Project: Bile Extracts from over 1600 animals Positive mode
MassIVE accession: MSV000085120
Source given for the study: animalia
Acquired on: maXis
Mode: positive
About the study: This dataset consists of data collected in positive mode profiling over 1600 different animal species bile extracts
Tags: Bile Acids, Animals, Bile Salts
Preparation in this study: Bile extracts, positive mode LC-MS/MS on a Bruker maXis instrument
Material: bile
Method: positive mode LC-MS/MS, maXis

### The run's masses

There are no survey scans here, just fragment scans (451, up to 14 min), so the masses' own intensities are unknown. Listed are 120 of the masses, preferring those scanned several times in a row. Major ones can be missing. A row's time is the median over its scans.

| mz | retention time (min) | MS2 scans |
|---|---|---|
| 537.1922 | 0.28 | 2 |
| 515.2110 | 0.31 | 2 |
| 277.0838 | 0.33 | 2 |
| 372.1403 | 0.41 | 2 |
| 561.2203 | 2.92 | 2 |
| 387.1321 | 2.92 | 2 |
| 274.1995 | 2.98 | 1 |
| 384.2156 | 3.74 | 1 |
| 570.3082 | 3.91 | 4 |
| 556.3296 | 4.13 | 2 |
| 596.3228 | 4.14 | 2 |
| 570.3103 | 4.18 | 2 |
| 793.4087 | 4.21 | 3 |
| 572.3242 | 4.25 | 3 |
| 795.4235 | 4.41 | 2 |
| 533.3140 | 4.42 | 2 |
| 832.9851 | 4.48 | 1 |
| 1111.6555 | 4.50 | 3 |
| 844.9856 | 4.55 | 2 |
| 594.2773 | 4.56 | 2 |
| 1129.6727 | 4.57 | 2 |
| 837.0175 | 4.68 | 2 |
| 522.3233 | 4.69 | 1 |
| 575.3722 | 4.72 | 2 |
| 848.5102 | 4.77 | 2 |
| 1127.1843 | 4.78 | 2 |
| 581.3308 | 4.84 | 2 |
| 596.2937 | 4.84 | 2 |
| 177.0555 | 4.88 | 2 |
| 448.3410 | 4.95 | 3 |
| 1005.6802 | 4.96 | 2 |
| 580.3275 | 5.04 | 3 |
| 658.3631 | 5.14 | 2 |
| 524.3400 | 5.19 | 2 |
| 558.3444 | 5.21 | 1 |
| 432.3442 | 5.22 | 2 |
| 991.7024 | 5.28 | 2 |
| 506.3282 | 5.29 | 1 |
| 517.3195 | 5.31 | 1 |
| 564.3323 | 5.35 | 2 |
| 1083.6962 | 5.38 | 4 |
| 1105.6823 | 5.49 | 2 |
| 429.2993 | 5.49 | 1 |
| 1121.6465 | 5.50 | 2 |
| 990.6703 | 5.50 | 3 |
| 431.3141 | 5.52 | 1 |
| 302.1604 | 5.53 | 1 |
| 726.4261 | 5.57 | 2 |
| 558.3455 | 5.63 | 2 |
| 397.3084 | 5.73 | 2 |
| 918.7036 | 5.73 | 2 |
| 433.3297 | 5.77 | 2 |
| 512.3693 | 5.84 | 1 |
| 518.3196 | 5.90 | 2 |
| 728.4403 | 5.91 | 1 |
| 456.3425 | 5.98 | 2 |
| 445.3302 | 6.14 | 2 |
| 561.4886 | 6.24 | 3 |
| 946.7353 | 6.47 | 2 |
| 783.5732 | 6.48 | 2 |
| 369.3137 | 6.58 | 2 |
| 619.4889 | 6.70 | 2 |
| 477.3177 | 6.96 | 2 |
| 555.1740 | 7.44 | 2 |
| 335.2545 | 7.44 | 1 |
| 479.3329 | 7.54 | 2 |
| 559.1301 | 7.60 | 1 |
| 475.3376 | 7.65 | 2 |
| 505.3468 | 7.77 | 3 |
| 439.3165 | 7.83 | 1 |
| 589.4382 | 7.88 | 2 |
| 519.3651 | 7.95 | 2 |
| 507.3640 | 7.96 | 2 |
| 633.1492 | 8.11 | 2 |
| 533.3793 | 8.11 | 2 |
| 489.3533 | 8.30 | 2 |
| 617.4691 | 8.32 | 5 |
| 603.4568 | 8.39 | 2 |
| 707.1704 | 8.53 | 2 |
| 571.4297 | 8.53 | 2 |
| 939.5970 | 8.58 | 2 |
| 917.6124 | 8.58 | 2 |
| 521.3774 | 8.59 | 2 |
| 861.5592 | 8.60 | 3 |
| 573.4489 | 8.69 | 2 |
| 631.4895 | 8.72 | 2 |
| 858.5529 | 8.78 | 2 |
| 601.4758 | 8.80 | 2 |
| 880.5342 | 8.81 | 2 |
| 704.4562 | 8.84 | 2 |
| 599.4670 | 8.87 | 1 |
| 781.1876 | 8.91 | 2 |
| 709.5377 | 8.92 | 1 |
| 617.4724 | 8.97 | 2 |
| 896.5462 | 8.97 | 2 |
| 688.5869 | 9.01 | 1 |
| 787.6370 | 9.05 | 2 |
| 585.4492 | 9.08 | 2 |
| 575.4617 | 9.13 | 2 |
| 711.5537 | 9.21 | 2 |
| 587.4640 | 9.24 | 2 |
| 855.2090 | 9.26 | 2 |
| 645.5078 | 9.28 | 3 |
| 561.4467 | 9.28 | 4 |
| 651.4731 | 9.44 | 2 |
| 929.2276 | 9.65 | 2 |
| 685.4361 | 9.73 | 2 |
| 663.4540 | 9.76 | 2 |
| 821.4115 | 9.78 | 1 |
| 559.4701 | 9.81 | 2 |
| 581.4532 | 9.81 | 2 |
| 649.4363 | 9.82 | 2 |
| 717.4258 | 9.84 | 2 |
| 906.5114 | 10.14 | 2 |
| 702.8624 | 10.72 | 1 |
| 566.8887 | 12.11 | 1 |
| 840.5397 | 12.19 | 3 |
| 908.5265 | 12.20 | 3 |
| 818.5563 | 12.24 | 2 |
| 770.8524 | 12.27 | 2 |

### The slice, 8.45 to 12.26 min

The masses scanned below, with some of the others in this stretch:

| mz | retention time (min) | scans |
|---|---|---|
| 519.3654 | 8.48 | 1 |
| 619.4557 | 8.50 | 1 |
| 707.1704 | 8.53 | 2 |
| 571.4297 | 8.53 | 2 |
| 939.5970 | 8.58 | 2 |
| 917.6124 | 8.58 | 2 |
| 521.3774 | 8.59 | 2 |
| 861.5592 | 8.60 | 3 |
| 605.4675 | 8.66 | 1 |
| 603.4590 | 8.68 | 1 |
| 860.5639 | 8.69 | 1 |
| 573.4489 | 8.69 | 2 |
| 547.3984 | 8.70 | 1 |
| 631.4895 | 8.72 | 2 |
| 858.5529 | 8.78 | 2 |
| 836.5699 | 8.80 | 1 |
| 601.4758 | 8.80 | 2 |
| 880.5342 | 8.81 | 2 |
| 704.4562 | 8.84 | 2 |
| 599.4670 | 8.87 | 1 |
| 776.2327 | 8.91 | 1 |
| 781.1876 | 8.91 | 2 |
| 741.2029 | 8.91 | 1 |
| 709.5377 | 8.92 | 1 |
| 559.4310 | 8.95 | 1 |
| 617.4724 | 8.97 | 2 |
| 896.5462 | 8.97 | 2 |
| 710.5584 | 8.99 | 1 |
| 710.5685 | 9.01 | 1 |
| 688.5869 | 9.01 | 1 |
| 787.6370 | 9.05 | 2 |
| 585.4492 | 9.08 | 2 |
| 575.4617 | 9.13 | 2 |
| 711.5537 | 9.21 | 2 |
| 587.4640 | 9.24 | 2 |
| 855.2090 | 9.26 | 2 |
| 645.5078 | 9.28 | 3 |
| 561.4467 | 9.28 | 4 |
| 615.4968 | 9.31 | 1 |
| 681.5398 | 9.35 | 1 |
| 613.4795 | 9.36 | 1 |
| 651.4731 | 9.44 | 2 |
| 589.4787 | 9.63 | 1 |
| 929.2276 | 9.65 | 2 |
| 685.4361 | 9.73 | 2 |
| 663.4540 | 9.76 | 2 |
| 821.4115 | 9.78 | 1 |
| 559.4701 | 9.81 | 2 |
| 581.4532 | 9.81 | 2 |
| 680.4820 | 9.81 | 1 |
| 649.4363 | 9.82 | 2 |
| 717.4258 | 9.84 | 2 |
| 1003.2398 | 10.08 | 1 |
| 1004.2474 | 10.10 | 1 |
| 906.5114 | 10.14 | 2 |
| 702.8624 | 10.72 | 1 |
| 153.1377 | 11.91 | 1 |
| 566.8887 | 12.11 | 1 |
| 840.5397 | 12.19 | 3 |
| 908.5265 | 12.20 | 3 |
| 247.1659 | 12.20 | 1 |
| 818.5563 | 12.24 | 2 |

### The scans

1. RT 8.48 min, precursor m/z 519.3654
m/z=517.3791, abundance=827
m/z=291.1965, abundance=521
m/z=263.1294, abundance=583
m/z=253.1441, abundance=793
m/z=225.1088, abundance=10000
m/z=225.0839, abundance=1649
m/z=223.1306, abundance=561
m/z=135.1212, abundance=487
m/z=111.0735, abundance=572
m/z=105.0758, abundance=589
Ion C29H52NaO6+, likely [M+Na]+ of C29H52O6; structure open. This scan alone may not settle the call. Estimated probability 0.75.
Peak formulas, by exact mass:
  223.1306: C11H20NaO3+
  225.1088: C10H18NaO4+
  253.1441: C14H21O4+
  263.1294: C15H19O4+
  291.1965: C18H27O3+

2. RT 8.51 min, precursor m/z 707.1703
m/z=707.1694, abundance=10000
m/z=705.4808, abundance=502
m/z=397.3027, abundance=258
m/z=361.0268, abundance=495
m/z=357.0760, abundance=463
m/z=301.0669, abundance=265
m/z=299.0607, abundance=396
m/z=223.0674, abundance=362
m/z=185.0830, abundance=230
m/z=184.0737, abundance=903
Reads as siloxane background ion. This scan alone may not settle the call. Estimated probability 0.93.

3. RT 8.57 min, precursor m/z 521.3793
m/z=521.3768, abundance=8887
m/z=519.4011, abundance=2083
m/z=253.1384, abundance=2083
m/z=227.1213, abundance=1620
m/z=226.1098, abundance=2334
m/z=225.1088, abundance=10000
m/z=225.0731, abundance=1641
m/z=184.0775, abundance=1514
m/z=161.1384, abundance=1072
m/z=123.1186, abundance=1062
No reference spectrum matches. Ranked ion formulas (unconfirmed): C26H53N2O8+, score 0.08. Low-mass fragments fit 161.1384 C6H17N4O+.

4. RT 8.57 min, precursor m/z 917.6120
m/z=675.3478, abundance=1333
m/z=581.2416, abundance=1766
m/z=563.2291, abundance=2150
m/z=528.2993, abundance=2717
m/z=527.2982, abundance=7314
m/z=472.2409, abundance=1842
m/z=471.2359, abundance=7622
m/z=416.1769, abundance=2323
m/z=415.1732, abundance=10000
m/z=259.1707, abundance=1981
[M+H]+ of C56H84O10; best candidate, uncertain: CC(C)(C)c1cc(CCC(=O)OCC(CO)(COC(=O)CCc2cc(C(C)(C)C)c(O)c(C(C)(C)C)c2)COC(=O)CCc2cc(C(C)(C)C)c(O)c(C(C)(C)C)c2)cc(C(C)(C)C)c1O. This scan alone may not settle the call. Estimated probability 0.68.
Peak formulas, by exact mass:
  259.1707: C17H23O2+
  527.2982: C31H43O7+
  563.2291: C32H35O9+
  581.2416: C32H37O10+
  675.3478: C40H51O9+
Ranked candidates for C56H84O10 [M+H]+:
  CC(C)(C)c1cc(CCC(=O)OCC(CO)(COC(=O)CCc2cc(C(C)(C)C)c(O)c(C(C)(C)C)c2)COC(=O)CCc2cc(C(C)(C)C)c(O)c(C(C)(C)C)c2)cc(C(C)(C)C)c1O 0.68
  other 0.32

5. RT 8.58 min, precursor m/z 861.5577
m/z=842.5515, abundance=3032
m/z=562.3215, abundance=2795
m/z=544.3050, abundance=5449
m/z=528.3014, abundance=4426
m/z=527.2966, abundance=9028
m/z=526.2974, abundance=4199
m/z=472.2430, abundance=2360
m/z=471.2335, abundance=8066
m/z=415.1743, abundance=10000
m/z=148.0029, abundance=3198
Best ion formula, uncertain: C46H83KN2O8P+. Another ion of the same compound would help confirm this. Estimated probability 0.56.

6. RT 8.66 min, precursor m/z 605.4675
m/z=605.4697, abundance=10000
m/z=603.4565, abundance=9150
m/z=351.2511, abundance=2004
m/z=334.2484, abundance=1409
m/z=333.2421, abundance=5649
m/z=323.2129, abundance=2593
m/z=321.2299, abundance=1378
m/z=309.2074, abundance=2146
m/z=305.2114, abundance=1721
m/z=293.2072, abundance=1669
Best ion formula, uncertain: C35H66NaO6+. This scan alone may not settle the call.

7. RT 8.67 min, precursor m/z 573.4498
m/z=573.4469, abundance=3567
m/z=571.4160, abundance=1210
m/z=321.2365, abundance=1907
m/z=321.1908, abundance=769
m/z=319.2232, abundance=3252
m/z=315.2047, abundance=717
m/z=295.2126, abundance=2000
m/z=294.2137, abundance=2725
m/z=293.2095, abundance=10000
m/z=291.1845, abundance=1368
Best ion formula, uncertain: C36H61O5+. Another ion of the same compound would help confirm this.

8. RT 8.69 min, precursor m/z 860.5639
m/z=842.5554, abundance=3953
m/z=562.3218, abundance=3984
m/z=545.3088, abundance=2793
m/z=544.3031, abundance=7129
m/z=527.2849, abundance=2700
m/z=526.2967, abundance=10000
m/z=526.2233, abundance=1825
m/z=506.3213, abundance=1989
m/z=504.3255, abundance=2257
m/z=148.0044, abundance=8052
Best ion formula, uncertain: C45H83NO12P+. Another ion of the same compound would help confirm this. Estimated probability 0.53.
Peak formulas, by exact mass:
  504.3255: C22H51NO9P+
  506.3213: C25H49NO7P+
  544.3031: C27H47NO8P+
  842.5554: C45H81NO11P+ (H2O lost)

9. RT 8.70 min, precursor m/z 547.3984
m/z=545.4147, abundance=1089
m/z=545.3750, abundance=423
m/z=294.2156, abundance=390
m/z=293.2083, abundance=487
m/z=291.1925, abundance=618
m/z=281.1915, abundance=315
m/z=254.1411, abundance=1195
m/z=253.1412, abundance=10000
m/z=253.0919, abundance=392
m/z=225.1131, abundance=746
Ion C33H55O6+, likely [M+H]+ of C33H54O6; structure open. Estimated probability 0.88. Likely class: Cinnamic acids and derivatives. This scan alone may not settle the call.
Peak formulas, by exact mass:
  225.1131: C12H17O4+
  253.1412: C14H21O4+
Ranked candidates for C33H54O6 [M+H]+:
  COC(=O)CCCCCCCCCCCCCCCCCCCCCOC(=O)C=Cc1ccc(O)c(OC)c1 0.15
  COc1cc(C=CC(=O)OCCCCCCCCCCCCCCCCCCCCCCC(=O)O)ccc1O (in silico) 0.06
  other 0.79

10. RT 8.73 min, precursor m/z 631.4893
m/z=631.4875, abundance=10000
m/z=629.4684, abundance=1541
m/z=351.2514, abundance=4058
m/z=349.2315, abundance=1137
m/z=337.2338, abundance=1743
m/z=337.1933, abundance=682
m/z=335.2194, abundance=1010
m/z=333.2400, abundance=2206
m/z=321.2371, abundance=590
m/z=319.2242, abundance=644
Best ion formula, uncertain: C37H68NaO6+. This scan alone may not settle the call. Estimated probability 0.73.
Peak formulas, by exact mass:
  321.2371: C18H34NaO3+
  337.2338: C18H34NaO4+
  631.4875: C37H68NaO6+ precursor

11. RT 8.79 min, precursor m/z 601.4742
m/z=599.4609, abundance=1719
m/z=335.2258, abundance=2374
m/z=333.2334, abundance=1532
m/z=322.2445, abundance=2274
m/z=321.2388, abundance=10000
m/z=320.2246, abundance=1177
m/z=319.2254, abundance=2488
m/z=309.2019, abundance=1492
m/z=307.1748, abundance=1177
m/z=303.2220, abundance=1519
Ion C36H66NaO5+, likely [M+Na]+ of C36H66O5; structure open. This scan alone may not settle the call. Estimated probability 0.81.
Peak formulas, by exact mass:
  309.2019: C16H30NaO4+
  321.2388: C18H34NaO3+
Ranked candidates for C36H66O5 [M+Na]+:
  CCCCCCC(O)CC=CCCCCCCCC(=O)OC(=O)CCCCCCCC=CCC(O)CCCCCC 0.18
  CCCCCCC(O)CC=CCCCCCCCC(=O)OC(CC=CCCCCCCCC(=O)O)CCCCCC 0.08
  CCCCCCC(CC=CCCCCCCCC(=O)O)OC(CC=CCCCCCCCC(=O)O)CCCCCC 0.05
  CCCCCC=CCC(CCCCCCCCC(=O)O)OC(CC=CCCCCC)CCCCCCCCC(=O)O 0.04
  10-[(Z)-10-hydroxyoctadec-12-enoyl]oxyoctadec-12-enoic acid, CCCCCC=CCC(O)CCCCCCCCC(=O)OC(CC=CCCCCC)CCCCCCCCC(=O)O 0.04
  other 0.61

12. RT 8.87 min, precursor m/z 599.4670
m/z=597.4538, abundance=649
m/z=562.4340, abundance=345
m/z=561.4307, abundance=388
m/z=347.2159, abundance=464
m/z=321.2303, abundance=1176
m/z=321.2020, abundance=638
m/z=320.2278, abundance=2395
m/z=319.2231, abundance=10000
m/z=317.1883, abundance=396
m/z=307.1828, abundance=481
Ion C36H64NaO5+, likely [M+Na]+ of C36H64O5; structure open. Estimated probability 0.72.
Peak formulas, by exact mass:
  319.2231: C18H32NaO3+
  321.2020: C17H30NaO4+

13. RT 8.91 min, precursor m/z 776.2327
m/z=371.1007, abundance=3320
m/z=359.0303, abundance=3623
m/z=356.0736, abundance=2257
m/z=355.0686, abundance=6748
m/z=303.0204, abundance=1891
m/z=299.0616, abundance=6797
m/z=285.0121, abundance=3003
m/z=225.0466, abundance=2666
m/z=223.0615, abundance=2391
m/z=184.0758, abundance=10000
Reads as siloxane background ion. Estimated probability 0.95.

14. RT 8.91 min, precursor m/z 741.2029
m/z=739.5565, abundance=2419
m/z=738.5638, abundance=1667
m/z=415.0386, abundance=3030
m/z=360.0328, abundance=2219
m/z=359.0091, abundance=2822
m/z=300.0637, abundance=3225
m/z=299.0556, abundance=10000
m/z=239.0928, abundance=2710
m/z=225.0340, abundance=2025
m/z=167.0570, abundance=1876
Reads as siloxane background ion. This scan alone may not settle the call. Estimated probability 0.93.

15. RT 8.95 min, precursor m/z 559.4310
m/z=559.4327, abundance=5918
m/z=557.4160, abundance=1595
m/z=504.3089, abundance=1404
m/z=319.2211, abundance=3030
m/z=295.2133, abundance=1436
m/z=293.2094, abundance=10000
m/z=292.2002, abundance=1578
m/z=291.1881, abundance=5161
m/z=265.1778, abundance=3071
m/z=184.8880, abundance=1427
Best ion formula, uncertain: C33H60NaO5+. This scan alone may not settle the call. Estimated probability 0.76.

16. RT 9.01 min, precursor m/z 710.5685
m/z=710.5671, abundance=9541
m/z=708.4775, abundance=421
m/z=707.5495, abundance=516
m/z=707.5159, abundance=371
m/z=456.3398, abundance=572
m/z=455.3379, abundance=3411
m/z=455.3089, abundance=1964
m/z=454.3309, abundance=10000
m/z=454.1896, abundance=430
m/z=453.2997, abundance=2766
Best ion formula, uncertain: C43H77NNaO5+. Another ion of the same compound would help confirm this. Estimated probability 0.77.
Peak formulas, by exact mass:
  453.2997: C27H42NaO4+
  454.3309: C27H45NNaO3+
  710.5671: C43H77NNaO5+ precursor

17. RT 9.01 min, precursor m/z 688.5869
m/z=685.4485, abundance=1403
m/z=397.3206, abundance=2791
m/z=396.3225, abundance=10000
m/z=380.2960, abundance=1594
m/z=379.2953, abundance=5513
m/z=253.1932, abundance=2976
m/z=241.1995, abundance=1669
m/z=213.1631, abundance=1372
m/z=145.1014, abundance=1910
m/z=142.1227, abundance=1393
Best ion formula, uncertain: C43H78NO5+. Estimated probability 0.78.
Peak formulas, by exact mass:
  145.1014: C11H13+
  213.1631: C16H21+
  253.1932: C19H25+

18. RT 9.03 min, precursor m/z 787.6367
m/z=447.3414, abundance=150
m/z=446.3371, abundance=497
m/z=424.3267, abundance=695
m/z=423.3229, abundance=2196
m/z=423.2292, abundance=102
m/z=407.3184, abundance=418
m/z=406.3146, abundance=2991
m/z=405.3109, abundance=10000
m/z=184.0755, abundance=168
The ion is C54H84NaO2+. Estimated probability 1.00. Likely class: Steroids and steroid derivatives.
Peak formulas, by exact mass:
  405.3109: C27H42NaO+

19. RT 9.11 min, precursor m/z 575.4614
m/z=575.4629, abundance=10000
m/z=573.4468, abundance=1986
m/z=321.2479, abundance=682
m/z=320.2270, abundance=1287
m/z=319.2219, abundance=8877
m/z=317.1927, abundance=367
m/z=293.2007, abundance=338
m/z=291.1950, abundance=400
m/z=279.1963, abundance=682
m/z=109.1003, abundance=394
Best ion formula, uncertain: C36H63O5+. This scan alone may not settle the call.

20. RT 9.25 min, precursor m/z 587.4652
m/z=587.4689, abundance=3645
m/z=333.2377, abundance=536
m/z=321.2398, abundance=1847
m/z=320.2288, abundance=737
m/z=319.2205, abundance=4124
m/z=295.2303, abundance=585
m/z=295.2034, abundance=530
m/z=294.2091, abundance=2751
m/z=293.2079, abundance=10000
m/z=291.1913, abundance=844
Ion C35H64NaO5+, likely [M+Na]+ of C35H64O5; structure open. This scan alone may not settle the call. Estimated probability 0.81.
Peak formulas, by exact mass:
  291.1913: C16H28NaO3+
  293.2079: C16H30NaO3+
  333.2377: C19H34NaO3+
  587.4689: C35H64NaO5+ precursor

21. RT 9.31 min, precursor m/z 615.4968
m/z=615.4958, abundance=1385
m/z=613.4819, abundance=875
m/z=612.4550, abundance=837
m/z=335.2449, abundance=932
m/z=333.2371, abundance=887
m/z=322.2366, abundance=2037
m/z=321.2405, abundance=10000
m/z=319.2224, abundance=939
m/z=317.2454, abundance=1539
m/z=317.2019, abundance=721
Ion C37H68NaO5+, likely [M+Na]+ of C37H68O5; structure open. This scan alone may not settle the call. Estimated probability 0.86.
Peak formulas, by exact mass:
  319.2224: C18H32NaO3+
  333.2371: C19H34NaO3+
  615.4958: C37H68NaO5+ precursor
Ranked candidates for C37H68O5 [M+Na]+:
  CCCCCCC(O)CC=CCCCCCCCC(=O)OC(CC=CCCCCCCCC(=O)OC)CCCCCC 0.23
  17,18,19-trihydroxyheptatriaconta-7,28-diene-16,20-dione, CCCCCCC=CCCCCCCCC(=O)C(O)C(O)C(O)C(=O)CCCCCCCC=CCCCCCCCC 0.03
  other 0.74

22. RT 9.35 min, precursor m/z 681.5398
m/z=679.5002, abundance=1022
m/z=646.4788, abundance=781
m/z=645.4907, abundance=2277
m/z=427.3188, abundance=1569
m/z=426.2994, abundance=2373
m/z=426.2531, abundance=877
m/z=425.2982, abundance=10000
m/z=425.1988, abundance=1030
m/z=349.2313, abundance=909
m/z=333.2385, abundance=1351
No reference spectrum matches. Ranked ion formulas (unconfirmed): C39H73N2O7+, score 0.08.

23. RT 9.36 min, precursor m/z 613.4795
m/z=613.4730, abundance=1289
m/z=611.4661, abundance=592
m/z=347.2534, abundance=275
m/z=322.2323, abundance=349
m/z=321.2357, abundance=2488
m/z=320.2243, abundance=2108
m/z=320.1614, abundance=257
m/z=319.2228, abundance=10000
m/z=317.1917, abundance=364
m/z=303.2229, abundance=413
Best ion formula, uncertain: C37H66NaO5+. Another ion of the same compound would help confirm this. Estimated probability 0.64.
Peak formulas, by exact mass:
  319.2228: C18H32NaO3+

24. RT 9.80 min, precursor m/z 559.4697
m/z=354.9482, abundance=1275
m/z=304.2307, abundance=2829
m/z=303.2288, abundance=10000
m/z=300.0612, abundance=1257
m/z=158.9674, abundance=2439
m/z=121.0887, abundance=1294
Best ion formula, uncertain: C36H63O4+. This scan alone may not settle the call.

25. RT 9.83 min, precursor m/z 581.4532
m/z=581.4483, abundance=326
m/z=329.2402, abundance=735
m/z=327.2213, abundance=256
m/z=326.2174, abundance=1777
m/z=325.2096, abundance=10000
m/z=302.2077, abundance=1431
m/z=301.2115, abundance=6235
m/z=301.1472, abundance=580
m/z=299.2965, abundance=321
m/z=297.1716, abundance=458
Best ion formula, uncertain: C36H62NaO4+. This scan alone may not settle the call. Some main peaks are unassigned, so the spectrum may be mixed.

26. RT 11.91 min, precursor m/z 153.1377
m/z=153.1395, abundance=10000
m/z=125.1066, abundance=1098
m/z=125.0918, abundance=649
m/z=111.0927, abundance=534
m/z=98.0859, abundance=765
The ion is C9H17N2+. Estimated probability 1.00.
Peak formulas, by exact mass:
  111.0927: C6H11N2+ (C3H6 lost)
  125.1066: C7H13N2+ (C2H4 lost)
  153.1395: C9H17N2+ precursor

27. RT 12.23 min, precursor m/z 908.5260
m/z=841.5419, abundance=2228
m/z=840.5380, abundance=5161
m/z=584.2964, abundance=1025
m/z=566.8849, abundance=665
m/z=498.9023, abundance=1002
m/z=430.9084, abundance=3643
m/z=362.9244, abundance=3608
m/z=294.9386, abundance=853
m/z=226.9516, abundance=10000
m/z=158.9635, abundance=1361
Best ion formula, uncertain: C47H81NaO13P+. The selected precursor is its M+1 isotope peak.

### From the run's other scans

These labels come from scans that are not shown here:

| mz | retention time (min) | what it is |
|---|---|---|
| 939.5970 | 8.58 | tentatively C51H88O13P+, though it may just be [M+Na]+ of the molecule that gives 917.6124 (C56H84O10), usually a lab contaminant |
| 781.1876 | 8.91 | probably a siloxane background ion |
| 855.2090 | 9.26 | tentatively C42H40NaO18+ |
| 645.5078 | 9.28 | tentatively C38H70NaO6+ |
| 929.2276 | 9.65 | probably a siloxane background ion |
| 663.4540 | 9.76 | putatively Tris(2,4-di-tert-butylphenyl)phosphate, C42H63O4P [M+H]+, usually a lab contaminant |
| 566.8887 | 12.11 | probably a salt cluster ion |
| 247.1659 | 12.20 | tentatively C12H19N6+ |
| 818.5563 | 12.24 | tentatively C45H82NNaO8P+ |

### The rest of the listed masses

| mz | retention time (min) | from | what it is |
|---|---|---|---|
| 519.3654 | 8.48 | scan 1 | probably C29H52O6 [M+Na]+ |
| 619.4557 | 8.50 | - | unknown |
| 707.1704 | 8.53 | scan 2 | probably a siloxane background ion |
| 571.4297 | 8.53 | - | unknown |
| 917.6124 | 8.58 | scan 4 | tentatively CC(C)(C)c1cc(CCC(=O)OCC(CO)(COC(=O)CCc2cc(C(C)(C)C)c(O)c(C(C)(C)C)c2)COC(=O)CCc2cc(C(C)(C)C)c(O)c(C(C)(C)C)c2)cc(C(C)(C)C)c1O, C56H84O10 [M+H]+, usually a lab contaminant |
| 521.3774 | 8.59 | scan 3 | unknown |
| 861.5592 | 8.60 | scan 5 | tentatively C46H83KN2O8P+ |
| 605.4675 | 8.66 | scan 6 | tentatively C35H66NaO6+ |
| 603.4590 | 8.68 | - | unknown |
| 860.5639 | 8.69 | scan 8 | tentatively C45H83NO12P+ |
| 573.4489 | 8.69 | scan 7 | tentatively C36H61O5+ |
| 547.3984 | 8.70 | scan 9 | probably C33H54O6 [M+H]+ |
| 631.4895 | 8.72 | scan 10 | tentatively C37H68NaO6+ |
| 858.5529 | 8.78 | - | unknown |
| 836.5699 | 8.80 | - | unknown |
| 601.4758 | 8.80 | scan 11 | probably C36H66O5 [M+Na]+ |
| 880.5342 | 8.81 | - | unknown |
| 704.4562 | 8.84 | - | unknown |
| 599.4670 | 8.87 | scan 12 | probably C36H64O5 [M+Na]+ |
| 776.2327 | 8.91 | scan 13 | probably a siloxane background ion |
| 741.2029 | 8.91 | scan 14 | probably a siloxane background ion |
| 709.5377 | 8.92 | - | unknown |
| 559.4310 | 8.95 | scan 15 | tentatively C33H60NaO5+ |
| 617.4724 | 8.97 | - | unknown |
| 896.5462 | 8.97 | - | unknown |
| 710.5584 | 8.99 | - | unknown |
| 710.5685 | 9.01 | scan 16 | tentatively C43H77NNaO5+ |
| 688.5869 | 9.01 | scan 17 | tentatively C43H78NO5+ |
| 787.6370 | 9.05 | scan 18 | C54H84NaO2+ |
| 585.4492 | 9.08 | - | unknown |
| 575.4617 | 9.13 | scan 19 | tentatively C36H63O5+ |
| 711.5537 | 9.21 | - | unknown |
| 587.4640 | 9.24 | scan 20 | probably C35H64O5 [M+Na]+ |
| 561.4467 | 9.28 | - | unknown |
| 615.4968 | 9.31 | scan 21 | probably C37H68O5 [M+Na]+ |
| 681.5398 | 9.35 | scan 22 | unknown |
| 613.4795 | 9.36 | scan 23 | tentatively C37H66NaO5+ |
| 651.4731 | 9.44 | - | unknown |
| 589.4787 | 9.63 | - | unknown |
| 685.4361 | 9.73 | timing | probably [M+Na]+ of the molecule that gives 663.4540 (putatively Tris(2,4-di-tert-butylphenyl)phosphate), usually a lab contaminant |
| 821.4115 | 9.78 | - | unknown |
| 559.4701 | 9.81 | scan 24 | tentatively C36H63O4+ |
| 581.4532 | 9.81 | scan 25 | tentatively C36H62NaO4+ (the spectrum may be mixed) |
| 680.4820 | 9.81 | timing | probably [M+NH4]+ of the molecule that gives 663.4540 (putatively Tris(2,4-di-tert-butylphenyl)phosphate), usually a lab contaminant |
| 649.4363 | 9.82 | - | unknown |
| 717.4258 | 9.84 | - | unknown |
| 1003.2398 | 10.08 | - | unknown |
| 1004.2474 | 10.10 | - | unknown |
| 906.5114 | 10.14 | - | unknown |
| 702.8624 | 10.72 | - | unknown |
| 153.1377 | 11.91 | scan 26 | C9H17N2+ |
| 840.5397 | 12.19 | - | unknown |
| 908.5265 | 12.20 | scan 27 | perhaps an isotope peak of C47H81NaO13P+ |

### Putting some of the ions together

- At 9.76 min, 3 masses probably come from one molecule, putatively Tris(2,4-di-tert-butylphenyl)phosphate (C42H63O4P), usually a lab contaminant: 663.4540 [M+H]+, 685.4361 [M+Na]+ and 680.4820 [M+NH4]+.